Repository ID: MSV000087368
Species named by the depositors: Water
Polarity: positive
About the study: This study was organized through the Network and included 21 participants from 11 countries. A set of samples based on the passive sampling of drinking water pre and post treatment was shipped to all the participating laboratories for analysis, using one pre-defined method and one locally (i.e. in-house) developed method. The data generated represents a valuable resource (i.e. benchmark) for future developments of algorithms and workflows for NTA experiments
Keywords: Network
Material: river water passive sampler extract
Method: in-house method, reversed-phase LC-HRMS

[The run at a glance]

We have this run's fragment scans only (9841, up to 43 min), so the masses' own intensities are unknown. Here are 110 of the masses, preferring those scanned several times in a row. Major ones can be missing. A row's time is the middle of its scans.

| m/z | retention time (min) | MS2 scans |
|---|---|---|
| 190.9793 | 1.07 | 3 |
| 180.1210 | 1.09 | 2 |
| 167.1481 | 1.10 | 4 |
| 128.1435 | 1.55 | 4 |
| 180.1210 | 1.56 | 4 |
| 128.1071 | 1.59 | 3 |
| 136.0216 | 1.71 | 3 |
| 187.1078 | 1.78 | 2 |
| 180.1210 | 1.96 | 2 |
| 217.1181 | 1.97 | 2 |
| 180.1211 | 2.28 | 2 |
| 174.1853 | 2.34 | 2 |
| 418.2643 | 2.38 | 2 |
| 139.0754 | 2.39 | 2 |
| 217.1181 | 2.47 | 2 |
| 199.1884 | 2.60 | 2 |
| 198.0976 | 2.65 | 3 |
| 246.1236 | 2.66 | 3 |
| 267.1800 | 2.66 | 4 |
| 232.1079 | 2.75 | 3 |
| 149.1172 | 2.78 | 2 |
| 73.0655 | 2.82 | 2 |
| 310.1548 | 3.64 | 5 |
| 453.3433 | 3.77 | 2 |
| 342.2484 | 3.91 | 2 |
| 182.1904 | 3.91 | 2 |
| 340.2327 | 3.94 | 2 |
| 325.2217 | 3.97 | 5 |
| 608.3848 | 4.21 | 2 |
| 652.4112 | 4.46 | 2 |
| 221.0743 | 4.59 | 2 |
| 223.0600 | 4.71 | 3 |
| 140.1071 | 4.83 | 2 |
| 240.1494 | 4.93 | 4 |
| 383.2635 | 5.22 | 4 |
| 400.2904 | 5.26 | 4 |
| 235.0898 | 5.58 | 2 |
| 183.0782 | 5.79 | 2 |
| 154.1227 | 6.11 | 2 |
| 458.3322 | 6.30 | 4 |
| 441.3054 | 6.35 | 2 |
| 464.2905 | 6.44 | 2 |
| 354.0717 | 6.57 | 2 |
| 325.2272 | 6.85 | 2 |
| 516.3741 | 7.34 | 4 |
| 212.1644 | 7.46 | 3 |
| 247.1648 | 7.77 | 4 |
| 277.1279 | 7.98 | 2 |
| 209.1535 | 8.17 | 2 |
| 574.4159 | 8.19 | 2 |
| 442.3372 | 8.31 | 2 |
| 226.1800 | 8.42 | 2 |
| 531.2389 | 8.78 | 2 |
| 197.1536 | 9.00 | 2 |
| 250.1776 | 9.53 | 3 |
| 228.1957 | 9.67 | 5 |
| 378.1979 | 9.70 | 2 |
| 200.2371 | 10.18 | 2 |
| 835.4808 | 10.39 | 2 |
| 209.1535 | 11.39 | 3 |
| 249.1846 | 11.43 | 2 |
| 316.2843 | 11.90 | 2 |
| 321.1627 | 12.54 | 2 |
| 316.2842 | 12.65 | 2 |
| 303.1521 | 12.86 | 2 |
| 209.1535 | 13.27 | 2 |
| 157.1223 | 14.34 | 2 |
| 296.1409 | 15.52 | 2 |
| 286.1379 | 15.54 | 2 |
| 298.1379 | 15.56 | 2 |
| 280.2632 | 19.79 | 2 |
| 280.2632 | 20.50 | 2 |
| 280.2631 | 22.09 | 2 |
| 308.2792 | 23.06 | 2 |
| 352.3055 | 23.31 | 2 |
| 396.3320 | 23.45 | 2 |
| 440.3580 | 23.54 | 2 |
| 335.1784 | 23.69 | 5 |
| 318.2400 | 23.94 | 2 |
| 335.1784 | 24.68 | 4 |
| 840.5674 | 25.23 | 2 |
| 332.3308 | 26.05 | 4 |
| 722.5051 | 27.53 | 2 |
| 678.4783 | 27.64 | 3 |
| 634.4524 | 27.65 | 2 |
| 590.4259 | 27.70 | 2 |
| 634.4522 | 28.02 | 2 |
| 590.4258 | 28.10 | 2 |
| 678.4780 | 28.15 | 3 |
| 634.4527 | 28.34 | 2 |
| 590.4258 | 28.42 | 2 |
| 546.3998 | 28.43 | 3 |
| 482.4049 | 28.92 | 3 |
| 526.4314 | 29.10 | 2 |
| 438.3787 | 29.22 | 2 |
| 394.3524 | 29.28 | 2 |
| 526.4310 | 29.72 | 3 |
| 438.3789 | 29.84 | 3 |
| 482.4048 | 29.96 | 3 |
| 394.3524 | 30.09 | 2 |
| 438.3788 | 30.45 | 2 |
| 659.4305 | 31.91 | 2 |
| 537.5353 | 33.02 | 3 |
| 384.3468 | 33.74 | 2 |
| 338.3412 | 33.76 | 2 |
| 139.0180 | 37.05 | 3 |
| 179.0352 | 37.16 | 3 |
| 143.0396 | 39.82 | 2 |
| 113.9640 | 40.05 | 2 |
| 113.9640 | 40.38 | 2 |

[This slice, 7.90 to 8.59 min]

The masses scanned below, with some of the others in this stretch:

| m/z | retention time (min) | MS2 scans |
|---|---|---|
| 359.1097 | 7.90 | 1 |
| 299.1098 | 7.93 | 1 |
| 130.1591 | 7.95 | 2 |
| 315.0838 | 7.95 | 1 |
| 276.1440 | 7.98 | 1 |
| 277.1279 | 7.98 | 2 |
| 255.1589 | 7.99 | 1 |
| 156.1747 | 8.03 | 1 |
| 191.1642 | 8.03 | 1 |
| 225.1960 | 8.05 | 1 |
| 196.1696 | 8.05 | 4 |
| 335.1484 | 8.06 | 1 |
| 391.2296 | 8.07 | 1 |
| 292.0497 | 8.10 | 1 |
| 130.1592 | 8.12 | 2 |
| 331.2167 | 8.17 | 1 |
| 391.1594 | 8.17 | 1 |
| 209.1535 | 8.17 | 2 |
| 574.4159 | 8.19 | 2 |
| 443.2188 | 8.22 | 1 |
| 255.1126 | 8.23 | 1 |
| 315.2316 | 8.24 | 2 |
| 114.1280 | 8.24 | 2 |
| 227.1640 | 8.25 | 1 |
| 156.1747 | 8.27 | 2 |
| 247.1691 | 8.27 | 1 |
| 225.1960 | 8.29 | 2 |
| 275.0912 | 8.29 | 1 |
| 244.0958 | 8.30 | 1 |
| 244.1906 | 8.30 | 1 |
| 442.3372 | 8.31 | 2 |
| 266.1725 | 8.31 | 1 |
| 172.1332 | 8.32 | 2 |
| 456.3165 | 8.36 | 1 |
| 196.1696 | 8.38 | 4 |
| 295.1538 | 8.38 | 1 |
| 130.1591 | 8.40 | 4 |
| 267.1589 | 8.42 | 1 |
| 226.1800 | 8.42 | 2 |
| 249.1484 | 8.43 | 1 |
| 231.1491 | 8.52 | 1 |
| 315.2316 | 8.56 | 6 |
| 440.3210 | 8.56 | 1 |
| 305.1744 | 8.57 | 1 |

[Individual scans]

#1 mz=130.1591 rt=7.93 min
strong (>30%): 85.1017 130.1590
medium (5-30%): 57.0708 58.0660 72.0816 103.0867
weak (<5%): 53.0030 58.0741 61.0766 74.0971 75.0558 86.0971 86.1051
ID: Composition C8H20N+; not identified further. Likely class: Organonitrogen compounds.
Fragment ions: 57.0708 C4H9+ loss of C4H11N | 58.0660 C3H8N+ loss of C5H12 | 72.0816 C4H10N+ loss of C4H10 | 74.0971 C4H12N+ loss of C4H8 | 85.1017 C6H13+ loss of C2H7N | 130.1590 precursor

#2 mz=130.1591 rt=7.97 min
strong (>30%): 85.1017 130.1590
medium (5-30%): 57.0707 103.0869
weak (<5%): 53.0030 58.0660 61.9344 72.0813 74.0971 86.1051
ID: Composition C8H20N+; not identified further. Likely class: Organonitrogen compounds.
Fragment ions: 57.0707 C4H9+ loss of C4H11N | 58.0660 C3H8N+ loss of C5H12 | 72.0813 C4H10N+ loss of C4H10 | 74.0971 C4H12N+ loss of C4H8 | 85.1017 C6H13+ loss of C2H7N | 130.1590 precursor

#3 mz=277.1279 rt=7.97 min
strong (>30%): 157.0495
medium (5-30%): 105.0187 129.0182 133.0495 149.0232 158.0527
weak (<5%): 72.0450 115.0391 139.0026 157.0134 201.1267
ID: [M+H]+, C12H20O7, C(C)OC(=O)CC(O)(CC(=O)OCC)C(=O)OCC, Triethyl citrate [level 2]. Class: Organic acids and derivatives / Carboxylic acids and derivatives.
Fragment ions: 105.0187 C3H5O4+ | 115.0391 C5H7O3+ | 129.0182 C5H5O4+ | 133.0495 C5H9O4+ | 157.0495 C7H9O4+

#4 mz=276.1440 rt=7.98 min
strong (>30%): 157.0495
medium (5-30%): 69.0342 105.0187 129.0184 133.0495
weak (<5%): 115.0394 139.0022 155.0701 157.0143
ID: Ion C12H22NO6+, likely [M+NH4]+ of C12H18O6; structure open.
Fragment ions: 69.0342 C4H5O+ | 105.0187 C3H5O4+ | 129.0184 C5H5O4+ | 133.0495 C5H9O4+ | 157.0495 C7H9O4+

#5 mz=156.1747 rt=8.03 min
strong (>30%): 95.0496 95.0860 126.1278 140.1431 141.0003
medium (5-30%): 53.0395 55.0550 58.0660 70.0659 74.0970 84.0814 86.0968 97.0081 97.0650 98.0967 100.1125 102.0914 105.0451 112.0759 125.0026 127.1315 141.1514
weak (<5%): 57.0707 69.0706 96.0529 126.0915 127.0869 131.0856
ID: Best ion formula, uncertain: C10H22N+.
Fragment ions: 53.0395 C4H5+ | 55.0550 C4H7+ | 57.0707 C4H9+ loss of C6H13N | 69.0706 C5H9+ loss of C5H13N

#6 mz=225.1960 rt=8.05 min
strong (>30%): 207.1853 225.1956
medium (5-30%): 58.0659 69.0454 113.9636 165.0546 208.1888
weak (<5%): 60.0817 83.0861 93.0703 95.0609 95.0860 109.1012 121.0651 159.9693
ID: Ion C13H25N2O+, likely [M+H]+ of C13H24N2O; structure open.
Possible structures for C13H24N2O [M+H]+ (probability): 1-(1H-imidazol-2-yl)decan-1-ol, CCCCCCCCCC(O)c1ncc[nH]1, p=36% | 1-(1H-imidazol-2-yl)decan-2-ol, CCCCCCCCC(O)Cc1ncc[nH]1, p=12% | CCCCCCCCCC(O)c1cnc[nH]1 (in silico), p=4% | other, p=48%
Fragment ions: 58.0659 C3H8N+ | 69.0454 C3H5N2+ | 93.0703 C7H9+ | 95.0609 C5H7N2+ | 207.1853 C13H23N2+ loss of H2O | 225.1956 precursor

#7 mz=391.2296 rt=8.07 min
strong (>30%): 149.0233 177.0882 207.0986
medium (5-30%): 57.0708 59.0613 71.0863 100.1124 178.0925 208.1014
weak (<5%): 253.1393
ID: [M+H]+ of C15H30N6O6, probably Hexa(methoxymethyl)melamine, COCN(COC)c1nc(N(COC)COC)nc(N(COC)COC)n1. Likely class: Organonitrogen compounds.
Possible structures for C15H30N6O6 [M+H]+ (probability): Hexa(methoxymethyl)melamine, COCN(COC)c1nc(N(COC)COC)nc(N(COC)COC)n1, p=75% | other, p=25%
Fragment ions: 57.0708 C4H9+ | 59.0613 C2H7N2+ | 71.0863 C5H11+ | 100.1124 C6H14N+ | 149.0233 C8H5O3+ | 177.0882 C7H9N6+ | 207.0986 C8H11N6O+

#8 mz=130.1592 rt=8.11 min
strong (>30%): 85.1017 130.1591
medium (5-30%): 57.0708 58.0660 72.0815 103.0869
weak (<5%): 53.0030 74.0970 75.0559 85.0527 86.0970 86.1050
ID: Composition C8H20N+; not identified further. Likely class: Organonitrogen compounds.
Fragment ions: 57.0708 C4H9+ loss of C4H11N | 58.0660 C3H8N+ loss of C5H12 | 72.0815 C4H10N+ loss of C4H10 | 74.0970 C4H12N+ loss of C4H8 | 85.1017 C6H13+ loss of C2H7N | 86.0970 C5H12N+ loss of C3H8 | 130.1591 precursor

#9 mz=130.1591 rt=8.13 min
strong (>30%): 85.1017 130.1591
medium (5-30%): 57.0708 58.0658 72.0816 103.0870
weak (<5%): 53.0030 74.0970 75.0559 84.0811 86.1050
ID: Composition C8H20N+; not identified further. Likely class: Organonitrogen compounds.
Fragment ions: 57.0708 C4H9+ loss of C4H11N | 58.0658 C3H8N+ loss of C5H12 | 72.0816 C4H10N+ loss of C4H10 | 74.0970 C4H12N+ loss of C4H8 | 85.1017 C6H13+ loss of C2H7N | 130.1591 precursor

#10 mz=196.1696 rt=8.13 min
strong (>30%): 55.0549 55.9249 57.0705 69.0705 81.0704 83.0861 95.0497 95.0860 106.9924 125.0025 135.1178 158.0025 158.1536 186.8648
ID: Composition C12H22NO+; not identified further.
Fragment ions: 55.0549 C4H7+ | 57.0705 C4H9+ | 69.0705 C5H9+ | 81.0704 C6H9+ | 83.0861 C6H11+ | 95.0497 C6H7O+ | 95.0860 C7H11+ | 135.1178 C10H15+ loss of C2H7NO | 158.1536 C9H20NO+ loss of C3H2

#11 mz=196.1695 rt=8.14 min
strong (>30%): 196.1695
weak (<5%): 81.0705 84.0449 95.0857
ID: Composition C12H22NO+; not identified further.
Fragment ions: 81.0705 C6H9+ | 84.0449 C4H6NO+ | 95.0857 C7H11+ | 196.1695 precursor

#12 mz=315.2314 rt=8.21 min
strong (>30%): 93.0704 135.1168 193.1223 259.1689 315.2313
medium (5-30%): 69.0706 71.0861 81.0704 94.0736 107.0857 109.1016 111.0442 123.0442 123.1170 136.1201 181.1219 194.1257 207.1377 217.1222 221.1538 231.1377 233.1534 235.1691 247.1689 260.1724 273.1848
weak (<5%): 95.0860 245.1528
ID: Ion C21H31O2+, likely [M+H]+ of C21H30O2; structure open.
Possible structures for C21H30O2 [M+H]+ (probability): delta9-Tetrahydrocannabinol, CCCCCc1cc(O)c2c(c1)OC(C)(C)C1CCC(C)=CC21, p=21% | Cannabidiol, C=C(C)C1CCC(C)=CC1c1c(O)cc(CCCCC)cc1O, p=19% | Isotetrahydrocannabinol, C=C(C)C1CCC2(C)CC1c1c(O)cc(CCCCC)cc1O2, p=4% | C=C(C)C1CCC=C(C)C1c1c(O)cc(CCCCC)cc1O, p=4% | CC=CC1CCC(C)=CC1c1c(O)cc(CCCCC)cc1O, p=4% | other, p=48%
Fragment ions: 69.0706 C5H9+ | 71.0861 C5H11+ | 81.0704 C6H9+ | 93.0704 C7H9+ | 107.0857 C8H11+ | 109.1016 C8H13+ | 111.0442 C6H7O2+ | 123.0442 C7H7O2+ | 123.1170 C9H15+ | 135.1168 C10H15+ | 181.1219 C11H17O2+ | 193.1223 C12H17O2+ | 207.1377 C13H19O2+ | 217.1222 C14H17O2+ loss of C7H14 | 221.1538 C14H21O2+ loss of C7H10 | 231.1377 C15H19O2+ loss of C6H12 | 233.1534 C15H21O2+ loss of C6H10 | 235.1691 C15H23O2+ loss of C6H8 | 247.1689 C16H23O2+ loss of C5H8 | 259.1689 C17H23O2+ loss of C4H8 | 273.1848 C18H25O2+ loss of C3H6 | 315.2313 precursor

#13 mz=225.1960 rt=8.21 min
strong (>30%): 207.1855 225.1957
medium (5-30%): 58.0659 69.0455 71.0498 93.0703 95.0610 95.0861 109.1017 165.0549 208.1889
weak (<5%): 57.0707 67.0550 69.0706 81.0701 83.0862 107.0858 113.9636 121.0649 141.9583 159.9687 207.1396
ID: Ion C13H25N2O+, likely [M+H]+ of C13H24N2O; structure open.
Possible structures for C13H24N2O [M+H]+ (probability): 1-(1H-imidazol-2-yl)decan-1-ol, CCCCCCCCCC(O)c1ncc[nH]1, p=36% | 1-(1H-imidazol-2-yl)decan-2-ol, CCCCCCCCC(O)Cc1ncc[nH]1, p=12% | CCCCCCCCCC(O)c1cnc[nH]1 (in silico), p=4% | other, p=48%
Fragment ions: 58.0659 C3H8N+ | 69.0455 C3H5N2+ | 71.0498 C4H7O+ | 93.0703 C7H9+ | 95.0610 C5H7N2+ | 95.0861 C7H11+ | 109.1017 C8H13+ | 207.1855 C13H23N2+ loss of H2O | 225.1957 precursor

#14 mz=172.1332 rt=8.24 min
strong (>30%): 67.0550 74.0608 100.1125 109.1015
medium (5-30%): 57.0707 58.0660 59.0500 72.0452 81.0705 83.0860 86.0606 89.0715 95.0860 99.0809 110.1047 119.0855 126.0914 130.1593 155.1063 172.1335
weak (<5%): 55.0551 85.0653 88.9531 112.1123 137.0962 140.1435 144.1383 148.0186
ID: Composition C9H18NO2+; not identified further.
Fragment ions: 55.0551 C4H7+ | 57.0707 C4H9+ | 59.0500 C3H7O+ | 67.0550 C5H7+ | 81.0705 C6H9+ loss of C3H9NO2 | 83.0860 C6H11+ loss of C3H7NO2 | 85.0653 C5H9O+ loss of C4H9NO | 95.0860 C7H11+ loss of C2H7NO2 | 99.0809 C6H11O+ loss of C3H7NO | 109.1015 C8H13+ loss of CH5NO2 | 119.0855 C9H11+ loss of 2 H2O + NH3 | 137.0962 C9H13O+ loss of H2O + NH3 | 155.1063 C9H15O2+ loss of NH3 | 172.1335 precursor

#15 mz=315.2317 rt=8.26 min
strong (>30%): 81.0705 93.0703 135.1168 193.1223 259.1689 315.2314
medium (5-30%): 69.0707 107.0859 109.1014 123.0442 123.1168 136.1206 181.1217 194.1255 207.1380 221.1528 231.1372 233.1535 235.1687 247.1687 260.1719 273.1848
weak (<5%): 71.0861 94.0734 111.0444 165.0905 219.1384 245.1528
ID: Ion C21H31O2+, likely [M+H]+ of C21H30O2; structure open.
Possible structures for C21H30O2 [M+H]+ (probability): delta9-Tetrahydrocannabinol, CCCCCc1cc(O)c2c(c1)OC(C)(C)C1CCC(C)=CC21, p=21% | Cannabidiol, C=C(C)C1CCC(C)=CC1c1c(O)cc(CCCCC)cc1O, p=19% | Isotetrahydrocannabinol, C=C(C)C1CCC2(C)CC1c1c(O)cc(CCCCC)cc1O2, p=4% | C=C(C)C1CCC=C(C)C1c1c(O)cc(CCCCC)cc1O, p=4% | CC=CC1CCC(C)=CC1c1c(O)cc(CCCCC)cc1O, p=4% | other, p=48%
Fragment ions: 69.0707 C5H9+ | 81.0705 C6H9+ | 93.0703 C7H9+ | 107.0859 C8H11+ | 109.1014 C8H13+ | 123.0442 C7H7O2+ | 123.1168 C9H15+ | 135.1168 C10H15+ | 165.0905 C10H13O2+ | 181.1217 C11H17O2+ | 193.1223 C12H17O2+ | 207.1380 C13H19O2+ | 219.1384 C14H19O2+ loss of C7H12 | 221.1528 C14H21O2+ loss of C7H10 | 231.1372 C15H19O2+ loss of C6H12 | 233.1535 C15H21O2+ loss of C6H10 | 235.1687 C15H23O2+ loss of C6H8 | 245.1528 C16H21O2+ loss of C5H10 | 247.1687 C16H23O2+ loss of C5H8 | 259.1689 C17H23O2+ loss of C4H8 | 273.1848 C18H25O2+ loss of C3H6 | 315.2314 precursor

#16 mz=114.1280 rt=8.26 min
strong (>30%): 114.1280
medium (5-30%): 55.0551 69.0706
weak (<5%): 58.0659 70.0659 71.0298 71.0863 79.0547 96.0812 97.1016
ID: Ion C7H16N+, likely [M+H]+ of C7H15N; structure open.
Possible structures for C7H15N [M+H]+ (probability): Azocane, C1CCCNCCC1, p=10% | 2,6-Dimethylpiperidine, CC1CCCC(C)N1, p=4% | hept-6-en-1-amine, C=CCCCCCN, p=3% | N-ethenyl-3-methylbutan-1-amine, C=CNCCC(C)C, p=3% | other, p=80%
Fragment ions: 55.0551 C4H7+ loss of C3H9N | 58.0659 C3H8N+ loss of C4H8 | 69.0706 C5H9+ loss of C2H7N | 70.0659 C4H8N+ loss of C3H8 | 71.0863 C5H11+ loss of C2H5N | 97.1016 C7H13+ loss of NH3 | 114.1280 precursor

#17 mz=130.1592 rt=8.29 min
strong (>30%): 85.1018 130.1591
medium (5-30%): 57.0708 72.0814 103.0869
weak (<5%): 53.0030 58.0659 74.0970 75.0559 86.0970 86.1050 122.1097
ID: Composition C8H20N+; not identified further. Likely class: Organonitrogen compounds.
Fragment ions: 57.0708 C4H9+ loss of C4H11N | 58.0659 C3H8N+ loss of C5H12 | 72.0814 C4H10N+ loss of C4H10 | 85.1018 C6H13+ loss of C2H7N | 130.1591 precursor

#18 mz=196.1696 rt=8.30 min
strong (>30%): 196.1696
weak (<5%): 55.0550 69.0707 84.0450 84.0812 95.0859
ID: Ion C12H22NO+, likely [M+H]+ of C12H21NO; structure open.
Possible structures for C12H21NO [M+H]+ (probability): 2-[2-(aziridin-1-yl)propan-2-yl]-5-methylcyclohexan-1-one, CC1CCC(C(C)(C)N2CC2)C(=O)C1, p=6% | CC1OC1C=CCCC1CCCCN1 (in silico), p=4% | other, p=90%
Fragment ions: 55.0550 C4H7+ | 69.0707 C5H9+ | 84.0450 C4H6NO+ | 84.0812 C5H10N+ | 95.0859 C7H11+ | 196.1696 precursor

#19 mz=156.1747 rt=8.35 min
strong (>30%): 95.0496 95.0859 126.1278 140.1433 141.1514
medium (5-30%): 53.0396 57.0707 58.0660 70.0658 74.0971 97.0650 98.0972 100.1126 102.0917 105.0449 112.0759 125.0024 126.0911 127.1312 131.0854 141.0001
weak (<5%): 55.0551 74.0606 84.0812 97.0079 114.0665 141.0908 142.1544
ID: Composition C10H22N+; not identified further.
Fragment ions: 53.0396 C4H5+ | 57.0707 C4H9+ loss of C6H13N | 58.0660 C3H8N+ loss of C7H14 | 70.0658 C4H8N+ loss of C6H14 | 74.0971 C4H12N+ loss of C6H10 | 84.0812 C5H10N+ loss of C5H12 | 98.0972 C6H12N+ loss of C4H10 | 100.1126 C6H14N+ loss of C4H8 | 126.1278 C8H16N+ loss of C2H6 | 140.1433 C9H18N+ loss of CH4

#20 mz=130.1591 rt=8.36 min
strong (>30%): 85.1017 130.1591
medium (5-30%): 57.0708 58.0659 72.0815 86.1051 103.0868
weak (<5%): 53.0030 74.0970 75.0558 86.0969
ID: Composition C8H20N+; not identified further. Likely class: Organonitrogen compounds.
Fragment ions: 57.0708 C4H9+ loss of C4H11N | 58.0659 C3H8N+ loss of C5H12 | 72.0815 C4H10N+ loss of C4H10 | 74.0970 C4H12N+ loss of C4H8 | 85.1017 C6H13+ loss of C2H7N | 86.0969 C5H12N+ loss of C3H8 | 130.1591 precursor

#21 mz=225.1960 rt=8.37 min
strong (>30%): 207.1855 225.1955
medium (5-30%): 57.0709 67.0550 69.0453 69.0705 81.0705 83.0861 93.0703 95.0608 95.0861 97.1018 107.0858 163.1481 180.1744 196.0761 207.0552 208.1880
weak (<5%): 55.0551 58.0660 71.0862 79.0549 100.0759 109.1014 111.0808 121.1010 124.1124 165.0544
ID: Ion C13H25N2O+, likely [M+H]+ of C13H24N2O; structure open.
Fragment ions: 57.0709 C4H9+ | 67.0550 C5H7+ | 69.0453 C3H5N2+ | 69.0705 C5H9+ | 81.0705 C6H9+ | 83.0861 C6H11+ | 93.0703 C7H9+ | 95.0608 C5H7N2+ | 95.0861 C7H11+ | 97.1018 C7H13+ | 107.0858 C8H11+ | 163.1481 C12H19+ loss of CH6N2O | 180.1744 C12H22N+ loss of CH3NO | 207.1855 C13H23N2+ loss of H2O | 225.1955 precursor

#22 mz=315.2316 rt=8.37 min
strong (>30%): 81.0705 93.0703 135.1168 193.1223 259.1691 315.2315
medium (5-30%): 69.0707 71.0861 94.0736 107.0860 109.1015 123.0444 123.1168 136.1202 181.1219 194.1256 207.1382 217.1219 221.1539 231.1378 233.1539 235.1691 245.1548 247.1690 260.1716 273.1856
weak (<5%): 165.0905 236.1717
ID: Ion C21H31O2+, likely [M+H]+ of C21H30O2; structure open.
Possible structures for C21H30O2 [M+H]+ (probability): delta9-Tetrahydrocannabinol, CCCCCc1cc(O)c2c(c1)OC(C)(C)C1CCC(C)=CC21, p=21% | Cannabidiol, C=C(C)C1CCC(C)=CC1c1c(O)cc(CCCCC)cc1O, p=19% | Isotetrahydrocannabinol, C=C(C)C1CCC2(C)CC1c1c(O)cc(CCCCC)cc1O2, p=4% | C=C(C)C1CCC=C(C)C1c1c(O)cc(CCCCC)cc1O, p=4% | CC=CC1CCC(C)=CC1c1c(O)cc(CCCCC)cc1O, p=4% | other, p=48%
Fragment ions: 69.0707 C5H9+ | 71.0861 C5H11+ | 81.0705 C6H9+ | 93.0703 C7H9+ | 107.0860 C8H11+ | 109.1015 C8H13+ | 123.0444 C7H7O2+ | 123.1168 C9H15+ | 135.1168 C10H15+ | 165.0905 C10H13O2+ | 181.1219 C11H17O2+ | 193.1223 C12H17O2+ | 207.1382 C13H19O2+ | 217.1219 C14H17O2+ loss of C7H14 | 221.1539 C14H21O2+ loss of C7H10 | 231.1378 C15H19O2+ loss of C6H12 | 233.1539 C15H21O2+ loss of C6H10 | 235.1691 C15H23O2+ loss of C6H8 | 247.1690 C16H23O2+ loss of C5H8 | 259.1691 C17H23O2+ loss of C4H8 | 273.1856 C18H25O2+ loss of C3H6 | 315.2315 precursor

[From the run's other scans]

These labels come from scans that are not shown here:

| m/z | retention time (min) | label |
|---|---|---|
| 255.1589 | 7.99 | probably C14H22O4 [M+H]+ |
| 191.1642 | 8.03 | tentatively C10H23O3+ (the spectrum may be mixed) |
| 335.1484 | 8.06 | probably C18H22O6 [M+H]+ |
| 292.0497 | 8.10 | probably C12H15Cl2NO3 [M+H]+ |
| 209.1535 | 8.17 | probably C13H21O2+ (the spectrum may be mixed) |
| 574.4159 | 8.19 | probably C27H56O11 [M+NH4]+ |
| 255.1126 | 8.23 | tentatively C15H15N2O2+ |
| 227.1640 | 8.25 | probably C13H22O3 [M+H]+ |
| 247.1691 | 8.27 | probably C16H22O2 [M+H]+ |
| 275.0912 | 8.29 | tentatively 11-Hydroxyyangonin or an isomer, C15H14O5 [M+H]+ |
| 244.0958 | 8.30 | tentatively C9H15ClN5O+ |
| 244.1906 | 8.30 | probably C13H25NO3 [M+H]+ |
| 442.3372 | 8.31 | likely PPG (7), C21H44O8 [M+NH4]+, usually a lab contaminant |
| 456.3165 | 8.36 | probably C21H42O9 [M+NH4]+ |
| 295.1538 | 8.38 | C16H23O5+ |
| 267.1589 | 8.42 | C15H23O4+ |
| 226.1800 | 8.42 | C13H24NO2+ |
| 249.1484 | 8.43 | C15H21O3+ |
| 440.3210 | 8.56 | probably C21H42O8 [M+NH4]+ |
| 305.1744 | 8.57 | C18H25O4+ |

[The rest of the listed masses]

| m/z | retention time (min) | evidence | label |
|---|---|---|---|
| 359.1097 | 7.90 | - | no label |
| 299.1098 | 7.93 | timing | probably [M+Na]+ of the molecule that gives 277.1279 (putatively Triethyl citrate), usually a lab contaminant |
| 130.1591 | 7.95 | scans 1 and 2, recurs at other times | C8H20N+ (perhaps background, or a peak's tail) |
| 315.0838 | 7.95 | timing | probably [M+K]+ of the molecule that gives 277.1279 (putatively Triethyl citrate), usually a lab contaminant |
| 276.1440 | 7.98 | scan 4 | probably C12H18O6 [M+NH4]+ |
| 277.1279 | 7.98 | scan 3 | putatively Triethyl citrate, C12H20O7 [M+H]+, usually a lab contaminant |
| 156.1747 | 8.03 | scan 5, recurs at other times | tentatively C10H22N+ (perhaps background, or a peak's tail) |
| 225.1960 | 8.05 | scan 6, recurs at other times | probably C13H24N2O [M+H]+ (perhaps background, or a peak's tail) |
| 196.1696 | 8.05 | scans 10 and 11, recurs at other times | C12H22NO+ (perhaps background, or a peak's tail) |
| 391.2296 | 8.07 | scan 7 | likely Hexa(methoxymethyl)melamine, C15H30N6O6 [M+H]+, usually a lab contaminant |
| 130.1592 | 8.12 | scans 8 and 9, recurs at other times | C8H20N+ (perhaps background, or a peak's tail) |
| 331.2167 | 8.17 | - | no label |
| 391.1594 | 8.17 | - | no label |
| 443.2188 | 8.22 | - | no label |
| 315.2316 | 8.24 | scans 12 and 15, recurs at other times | probably C21H30O2 [M+H]+ (perhaps background, or a peak's tail) |
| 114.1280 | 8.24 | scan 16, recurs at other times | probably C7H15N [M+H]+ (perhaps background, or a peak's tail) |
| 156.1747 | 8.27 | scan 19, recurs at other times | C10H22N+ (perhaps background, or a peak's tail) |
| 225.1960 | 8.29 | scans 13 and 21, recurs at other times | probably C13H24N2O [M+H]+ (perhaps background, or a peak's tail) |
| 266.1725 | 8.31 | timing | probably [M+Na]+ of the molecule that gives 244.1906 (C13H25NO3) |
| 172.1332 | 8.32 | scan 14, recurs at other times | C9H18NO2+ (perhaps background, or a peak's tail) |
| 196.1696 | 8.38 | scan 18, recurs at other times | probably C12H21NO [M+H]+ (perhaps background, or a peak's tail) |
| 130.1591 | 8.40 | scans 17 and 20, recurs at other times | C8H20N+ (perhaps background, or a peak's tail) |
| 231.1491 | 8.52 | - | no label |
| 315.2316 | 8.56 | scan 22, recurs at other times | probably C21H30O2 [M+H]+ (perhaps background, or a peak's tail) |

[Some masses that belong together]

- At 7.98 min, 3 masses probably come from one molecule, putatively Triethyl citrate (C12H20O7), usually a lab contaminant: 277.1279 [M+H]+, 299.1098 [M+Na]+ and 315.0838 [M+K]+.
- At 8.30 min, 2 masses probably come from one molecule, C13H25NO3: 244.1906 [M+H]+ and 266.1725 [M+Na]+.